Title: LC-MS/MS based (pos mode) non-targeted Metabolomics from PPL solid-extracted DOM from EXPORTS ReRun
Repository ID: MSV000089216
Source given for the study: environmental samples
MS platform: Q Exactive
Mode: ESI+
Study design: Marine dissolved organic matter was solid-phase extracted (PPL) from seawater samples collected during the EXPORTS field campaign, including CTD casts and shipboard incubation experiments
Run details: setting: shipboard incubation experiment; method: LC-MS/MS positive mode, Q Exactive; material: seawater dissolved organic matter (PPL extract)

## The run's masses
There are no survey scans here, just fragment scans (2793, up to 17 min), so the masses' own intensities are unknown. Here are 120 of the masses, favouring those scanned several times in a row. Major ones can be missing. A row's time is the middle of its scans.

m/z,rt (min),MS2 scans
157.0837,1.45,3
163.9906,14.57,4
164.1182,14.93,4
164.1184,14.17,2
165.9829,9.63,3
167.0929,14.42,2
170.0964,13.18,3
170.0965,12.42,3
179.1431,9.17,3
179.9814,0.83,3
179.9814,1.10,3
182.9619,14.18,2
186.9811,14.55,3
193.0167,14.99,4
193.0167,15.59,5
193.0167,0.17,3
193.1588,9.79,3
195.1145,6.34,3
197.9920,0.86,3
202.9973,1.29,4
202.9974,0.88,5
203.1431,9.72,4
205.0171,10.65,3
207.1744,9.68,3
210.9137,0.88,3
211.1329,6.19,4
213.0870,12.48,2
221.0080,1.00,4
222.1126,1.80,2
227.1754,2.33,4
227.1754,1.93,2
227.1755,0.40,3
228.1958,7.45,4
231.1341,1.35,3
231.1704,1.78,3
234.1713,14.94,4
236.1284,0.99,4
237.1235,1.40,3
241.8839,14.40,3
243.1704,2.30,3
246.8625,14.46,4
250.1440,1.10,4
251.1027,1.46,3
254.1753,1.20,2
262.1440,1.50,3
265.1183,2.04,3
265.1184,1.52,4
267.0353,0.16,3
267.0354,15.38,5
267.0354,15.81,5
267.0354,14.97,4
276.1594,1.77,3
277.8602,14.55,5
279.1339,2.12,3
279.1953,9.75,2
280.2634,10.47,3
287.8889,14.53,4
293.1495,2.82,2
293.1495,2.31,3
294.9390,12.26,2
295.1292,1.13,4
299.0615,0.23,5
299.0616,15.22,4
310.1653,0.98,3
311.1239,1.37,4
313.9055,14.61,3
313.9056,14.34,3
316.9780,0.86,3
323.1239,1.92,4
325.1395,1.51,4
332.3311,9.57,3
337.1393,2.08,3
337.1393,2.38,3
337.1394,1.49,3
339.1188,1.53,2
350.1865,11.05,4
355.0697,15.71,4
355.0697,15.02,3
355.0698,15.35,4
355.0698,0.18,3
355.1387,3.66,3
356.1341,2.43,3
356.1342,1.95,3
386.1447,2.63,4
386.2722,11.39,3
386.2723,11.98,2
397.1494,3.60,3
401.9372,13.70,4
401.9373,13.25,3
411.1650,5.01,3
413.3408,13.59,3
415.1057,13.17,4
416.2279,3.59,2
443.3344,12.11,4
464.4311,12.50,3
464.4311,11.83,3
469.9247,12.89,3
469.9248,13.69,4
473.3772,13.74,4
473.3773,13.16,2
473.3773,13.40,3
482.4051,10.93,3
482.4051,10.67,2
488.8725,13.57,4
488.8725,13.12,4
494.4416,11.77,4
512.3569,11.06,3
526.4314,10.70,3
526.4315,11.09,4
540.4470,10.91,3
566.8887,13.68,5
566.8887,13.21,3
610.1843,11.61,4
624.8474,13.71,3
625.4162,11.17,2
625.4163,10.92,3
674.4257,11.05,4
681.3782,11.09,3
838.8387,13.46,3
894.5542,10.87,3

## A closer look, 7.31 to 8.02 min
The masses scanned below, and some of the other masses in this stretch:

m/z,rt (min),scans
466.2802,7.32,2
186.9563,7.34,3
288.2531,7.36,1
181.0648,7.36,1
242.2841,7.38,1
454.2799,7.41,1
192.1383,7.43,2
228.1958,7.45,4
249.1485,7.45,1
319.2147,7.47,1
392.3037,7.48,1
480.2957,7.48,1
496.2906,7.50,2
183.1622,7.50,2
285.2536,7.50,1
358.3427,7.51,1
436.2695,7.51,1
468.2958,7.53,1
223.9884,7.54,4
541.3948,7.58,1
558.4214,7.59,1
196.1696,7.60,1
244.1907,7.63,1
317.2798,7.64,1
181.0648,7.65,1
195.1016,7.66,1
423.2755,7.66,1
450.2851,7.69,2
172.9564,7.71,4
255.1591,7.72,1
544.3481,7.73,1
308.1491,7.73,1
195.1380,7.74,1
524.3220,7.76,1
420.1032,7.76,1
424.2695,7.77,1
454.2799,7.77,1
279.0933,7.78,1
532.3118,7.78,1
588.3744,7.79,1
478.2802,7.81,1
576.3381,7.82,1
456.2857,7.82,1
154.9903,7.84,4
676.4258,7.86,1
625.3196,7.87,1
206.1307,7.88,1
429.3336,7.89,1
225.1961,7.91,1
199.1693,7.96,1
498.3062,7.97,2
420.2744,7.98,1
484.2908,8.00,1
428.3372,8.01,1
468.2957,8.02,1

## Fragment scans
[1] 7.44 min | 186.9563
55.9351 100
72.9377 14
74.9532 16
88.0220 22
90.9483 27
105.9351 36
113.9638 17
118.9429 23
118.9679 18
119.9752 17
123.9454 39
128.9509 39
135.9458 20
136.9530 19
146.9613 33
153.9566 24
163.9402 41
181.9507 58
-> Reads as inorganic or metal-containing ion.

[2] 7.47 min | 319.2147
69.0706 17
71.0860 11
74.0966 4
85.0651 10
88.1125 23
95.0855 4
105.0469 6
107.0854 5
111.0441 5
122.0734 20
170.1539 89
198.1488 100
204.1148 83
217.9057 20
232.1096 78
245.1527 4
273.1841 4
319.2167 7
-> Fragments with one fitting formula: 170.1539 C10H20NO+, 111.0441 C6H7O2+, 88.1125 C5H14N+, 85.0651 C5H9O+, 71.0860 C5H11+. Formula: undetermined. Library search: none.

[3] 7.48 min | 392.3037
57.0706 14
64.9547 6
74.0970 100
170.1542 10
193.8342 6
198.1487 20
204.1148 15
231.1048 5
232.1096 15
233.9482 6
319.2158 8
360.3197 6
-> Fragments with one fitting formula: 170.1542 C10H20NO+, 74.0970 C4H12N+. Formula: undetermined. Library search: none.

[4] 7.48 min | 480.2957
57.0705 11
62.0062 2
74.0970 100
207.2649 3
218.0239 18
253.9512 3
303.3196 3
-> Ion formula probably C26H42NO7+. Another ion of the same compound would help confirm this.
Fragment ions: 74.0970 C4H12N+; 57.0705 C4H9+

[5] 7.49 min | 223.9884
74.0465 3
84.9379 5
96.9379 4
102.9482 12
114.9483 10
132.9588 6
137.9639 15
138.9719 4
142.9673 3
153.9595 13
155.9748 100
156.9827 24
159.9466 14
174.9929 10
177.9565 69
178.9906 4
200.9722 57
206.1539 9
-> Reads as inorganic or metal-containing ion.

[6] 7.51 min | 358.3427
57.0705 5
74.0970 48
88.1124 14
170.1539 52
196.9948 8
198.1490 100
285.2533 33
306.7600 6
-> Fragments with one fitting formula: 170.1539 C10H20NO+, 88.1124 C5H14N+, 74.0970 C4H12N+. Tentative formulas, best first: C20H44N3O2+ 0.26. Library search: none.

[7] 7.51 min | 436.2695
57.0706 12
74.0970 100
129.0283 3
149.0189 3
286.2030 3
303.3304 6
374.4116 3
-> Ion formula probably C24H38NO6+. This scan alone may not settle the call.
Fragment ions: 74.0970 C4H12N+; 57.0706 C4H9+

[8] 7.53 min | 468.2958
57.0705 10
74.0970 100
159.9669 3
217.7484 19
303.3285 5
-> Fragments with one fitting formula: 74.0970 C4H12N+. Tentative formulas, best first: C25H42NO7+ 0.20. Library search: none.

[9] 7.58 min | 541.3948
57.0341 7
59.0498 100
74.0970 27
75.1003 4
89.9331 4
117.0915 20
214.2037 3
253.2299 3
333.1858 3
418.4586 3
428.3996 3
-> Likely PPG (9), CC(O)COC(C)COC(C)COC(C)COC(C)COC(C)COC(C)COC(C)COC(C)CO (C27H56O10, [M+H]+). Likely class: Organooxygen compounds.
Fragment ions: 117.0915 C6H13O2+; 59.0498 C3H7O+; 57.0341 C3H5O+
Chance of each structure for C27H56O10 [M+H]+: PPG (9), CC(O)COC(C)COC(C)COC(C)COC(C)COC(C)COC(C)COC(C)COC(C)CO, p=0.72; something else, p=0.28

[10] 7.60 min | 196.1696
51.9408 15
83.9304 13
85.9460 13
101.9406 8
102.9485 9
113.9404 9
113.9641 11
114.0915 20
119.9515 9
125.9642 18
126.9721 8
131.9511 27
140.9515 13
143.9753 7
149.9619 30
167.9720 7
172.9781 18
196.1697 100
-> C12H22NO+; most likely C12H21NO as [M+H]+. No structure assigned. Some main peaks are unassigned, so the spectrum may be mixed.

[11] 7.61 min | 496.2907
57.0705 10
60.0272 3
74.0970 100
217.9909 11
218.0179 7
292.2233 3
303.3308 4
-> Fragments with one fitting formula: 74.0970 C4H12N+, 57.0705 C4H9+. Formula: undetermined. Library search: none.

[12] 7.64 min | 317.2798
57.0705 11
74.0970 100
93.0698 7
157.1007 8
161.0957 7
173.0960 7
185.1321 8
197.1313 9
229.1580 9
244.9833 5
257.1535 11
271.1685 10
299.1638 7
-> Composition C17H37N2O3+; not identified further. Another ion of the same compound would help confirm this.
Fragment ions: 161.0957 C11H13O+; 157.1007 C12H13+; 93.0698 C7H9+; 74.0970 C4H12N+; 57.0705 C4H9+

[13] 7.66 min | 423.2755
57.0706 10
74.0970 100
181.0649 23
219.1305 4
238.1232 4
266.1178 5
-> Tentative formulas, best first: C25H35N4O2+ 0.72. Top candidate: [M+H]+ of C25H34N4O2. If C25H35N4O2+: fragments: 266.1178 C17H16NO2+, 181.0649 C13H9O+, 74.0970 C4H12N+, 57.0706 C4H9+. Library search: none.

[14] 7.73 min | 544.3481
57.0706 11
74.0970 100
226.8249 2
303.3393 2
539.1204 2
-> Fragments with one fitting formula: 74.0970 C4H12N+. Tentative formulas, best first: C28H50NO9+ 0.38. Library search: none.

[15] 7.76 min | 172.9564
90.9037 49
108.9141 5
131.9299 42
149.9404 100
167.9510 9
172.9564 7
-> Reads as inorganic or metal-containing ion.

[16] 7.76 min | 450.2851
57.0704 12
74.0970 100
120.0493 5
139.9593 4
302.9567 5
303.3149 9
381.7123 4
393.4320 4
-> Fragments with one fitting formula: 74.0970 C4H12N+, 57.0704 C4H9+. Tentative formulas, best first: C25H40NO6+ 0.48. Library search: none.

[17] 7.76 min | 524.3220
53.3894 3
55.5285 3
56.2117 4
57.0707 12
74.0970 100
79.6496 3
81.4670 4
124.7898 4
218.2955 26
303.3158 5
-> Ion formula probably C28H46NO8+. Another ion of the same compound would help confirm this.
Fragment ions: 74.0970 C4H12N+; 57.0707 C4H9+

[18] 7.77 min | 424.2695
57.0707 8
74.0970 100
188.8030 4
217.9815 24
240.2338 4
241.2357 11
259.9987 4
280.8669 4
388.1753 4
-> Ion formula probably C23H38NO6+. This scan alone may not settle the call.
Fragment ions: 74.0970 C4H12N+; 57.0707 C4H9+

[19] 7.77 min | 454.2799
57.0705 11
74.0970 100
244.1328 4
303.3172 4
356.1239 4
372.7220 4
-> Ion formula probably C24H40NO7+. Another ion of the same compound would help confirm this.
Fragment ions: 74.0970 C4H12N+; 57.0705 C4H9+

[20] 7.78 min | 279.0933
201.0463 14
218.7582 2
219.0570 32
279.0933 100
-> Triphenylphosphine oxide, O=P(c1ccccc1)(c1ccccc1)c1ccccc1; C18H15OP, [M+H]+. No standard was run.

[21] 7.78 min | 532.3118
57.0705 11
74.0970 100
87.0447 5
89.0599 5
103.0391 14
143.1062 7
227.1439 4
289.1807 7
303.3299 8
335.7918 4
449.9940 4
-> Ion formula probably C26H46NO10+.
Fragment ions: 289.1807 C18H25O3+; 227.1439 C16H19O+; 143.1062 C8H15O2+; 103.0391 C4H7O3+; 89.0599 C4H9O2+; 87.0447 C4H7O2+; 57.0705 C4H9+

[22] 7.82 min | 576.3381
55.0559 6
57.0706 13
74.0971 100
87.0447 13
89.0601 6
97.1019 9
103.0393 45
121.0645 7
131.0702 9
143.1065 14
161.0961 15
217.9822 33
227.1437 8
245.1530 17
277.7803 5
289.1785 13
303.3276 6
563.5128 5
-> Composition C28H50NO11+; not identified further.
Fragment ions: 227.1437 C16H19O+; 161.0961 C11H13O+; 143.1065 C8H15O2+; 131.0702 C6H11O3+; 121.0645 C8H9O+; 103.0393 C4H7O3+; 97.1019 C7H13+; 89.0601 C4H9O2+; 87.0447 C4H7O2+; 57.0706 C4H9+

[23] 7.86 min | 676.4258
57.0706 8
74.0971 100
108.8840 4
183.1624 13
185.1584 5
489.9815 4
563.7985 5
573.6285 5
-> Fragments with one fitting formula: 74.0971 C4H12N+. Tentative formulas, best first: C34H62NO12+ 0.24. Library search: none.

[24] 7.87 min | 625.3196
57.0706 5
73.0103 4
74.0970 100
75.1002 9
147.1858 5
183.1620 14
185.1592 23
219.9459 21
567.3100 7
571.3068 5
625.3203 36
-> Composition C30H50NaO12+; not identified further. Another ion of the same compound would help confirm this. Some main peaks are unassigned, so the spectrum may be mixed.

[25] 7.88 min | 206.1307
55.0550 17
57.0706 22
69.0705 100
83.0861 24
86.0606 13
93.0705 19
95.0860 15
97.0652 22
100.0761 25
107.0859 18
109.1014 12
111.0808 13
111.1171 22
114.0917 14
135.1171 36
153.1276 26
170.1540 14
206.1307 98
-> Precursor loses HCl to 170.1540. Fragments with one fitting formula: 170.1540 C10H20NO+, 153.1276 C10H17O+, 135.1171 C10H15+, 114.0917 C6H12NO+, 111.1171 C8H15+, 111.0808 C7H11O+, 109.1014 C8H13+, 107.0859 C8H11+, 100.0761 C5H10NO+, 97.0652 C6H9O+, 95.0860 C7H11+, 93.0705 C7H9+, 86.0606 C4H8NO+, 83.0861 C6H11+. Formula: undetermined. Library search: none.

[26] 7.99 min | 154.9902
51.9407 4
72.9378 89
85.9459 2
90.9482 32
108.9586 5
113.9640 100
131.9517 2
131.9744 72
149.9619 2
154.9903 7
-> Reads as inorganic or metal-containing ion.

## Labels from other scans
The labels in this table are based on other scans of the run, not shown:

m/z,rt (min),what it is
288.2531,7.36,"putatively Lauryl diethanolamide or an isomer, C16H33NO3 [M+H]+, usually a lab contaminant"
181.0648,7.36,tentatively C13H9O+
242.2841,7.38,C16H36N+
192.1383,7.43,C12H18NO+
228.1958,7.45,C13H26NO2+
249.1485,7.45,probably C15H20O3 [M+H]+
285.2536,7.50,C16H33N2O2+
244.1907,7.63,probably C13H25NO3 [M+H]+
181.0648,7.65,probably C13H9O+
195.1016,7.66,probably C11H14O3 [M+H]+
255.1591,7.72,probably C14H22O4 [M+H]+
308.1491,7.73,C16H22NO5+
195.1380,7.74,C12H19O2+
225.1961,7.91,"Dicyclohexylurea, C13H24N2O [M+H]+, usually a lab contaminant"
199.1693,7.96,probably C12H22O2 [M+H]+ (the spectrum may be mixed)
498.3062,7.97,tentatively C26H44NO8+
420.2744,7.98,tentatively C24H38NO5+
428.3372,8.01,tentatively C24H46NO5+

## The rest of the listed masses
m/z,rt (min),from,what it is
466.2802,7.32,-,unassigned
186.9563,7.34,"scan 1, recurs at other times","probably an inorganic or metal-containing ion (perhaps background, or a peak's tail)"
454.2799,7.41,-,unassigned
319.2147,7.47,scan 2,unassigned
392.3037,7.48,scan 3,unassigned
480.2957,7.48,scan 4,tentatively C26H42NO7+
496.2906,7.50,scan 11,unassigned
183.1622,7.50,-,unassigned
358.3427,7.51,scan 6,unassigned
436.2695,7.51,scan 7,tentatively C24H38NO6+
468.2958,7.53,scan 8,unassigned
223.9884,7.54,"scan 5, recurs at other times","probably an inorganic or metal-containing ion (perhaps background, or a peak's tail)"
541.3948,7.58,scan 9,"likely PPG (9), C27H56O10 [M+H]+, usually a lab contaminant"
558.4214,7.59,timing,"probably [M+NH4]+ of the molecule that gives 541.3948 (likely PPG (9)), usually a lab contaminant"
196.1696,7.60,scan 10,probably C12H21NO [M+H]+ (the spectrum may be mixed)
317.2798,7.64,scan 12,probably C17H37N2O3+
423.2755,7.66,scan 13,unassigned
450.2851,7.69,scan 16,unassigned
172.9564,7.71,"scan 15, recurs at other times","probably an inorganic or metal-containing ion (perhaps background, or a peak's tail)"
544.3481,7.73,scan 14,unassigned
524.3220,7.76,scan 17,tentatively C28H46NO8+
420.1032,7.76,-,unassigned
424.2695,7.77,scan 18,tentatively C23H38NO6+
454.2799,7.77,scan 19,tentatively C24H40NO7+
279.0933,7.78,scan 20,"likely Triphenylphosphine oxide, C18H15OP [M+H]+, usually a lab contaminant"
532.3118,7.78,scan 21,tentatively C26H46NO10+
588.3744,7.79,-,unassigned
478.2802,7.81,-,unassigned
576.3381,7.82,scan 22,C28H50NO11+
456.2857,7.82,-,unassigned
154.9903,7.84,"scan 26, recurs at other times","probably an inorganic or metal-containing ion (perhaps background, or a peak's tail)"
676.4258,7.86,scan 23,unassigned
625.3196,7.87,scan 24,probably C30H50NaO12+ (the spectrum may be mixed)
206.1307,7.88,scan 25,unassigned
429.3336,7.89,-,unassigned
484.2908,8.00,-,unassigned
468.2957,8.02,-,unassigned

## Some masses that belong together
- At 7.58 min, 2 masses probably come from one molecule, likely PPG (9) (C27H56O10), usually a lab contaminant: 541.3948 [M+H]+ and 558.4214 [M+NH4]+.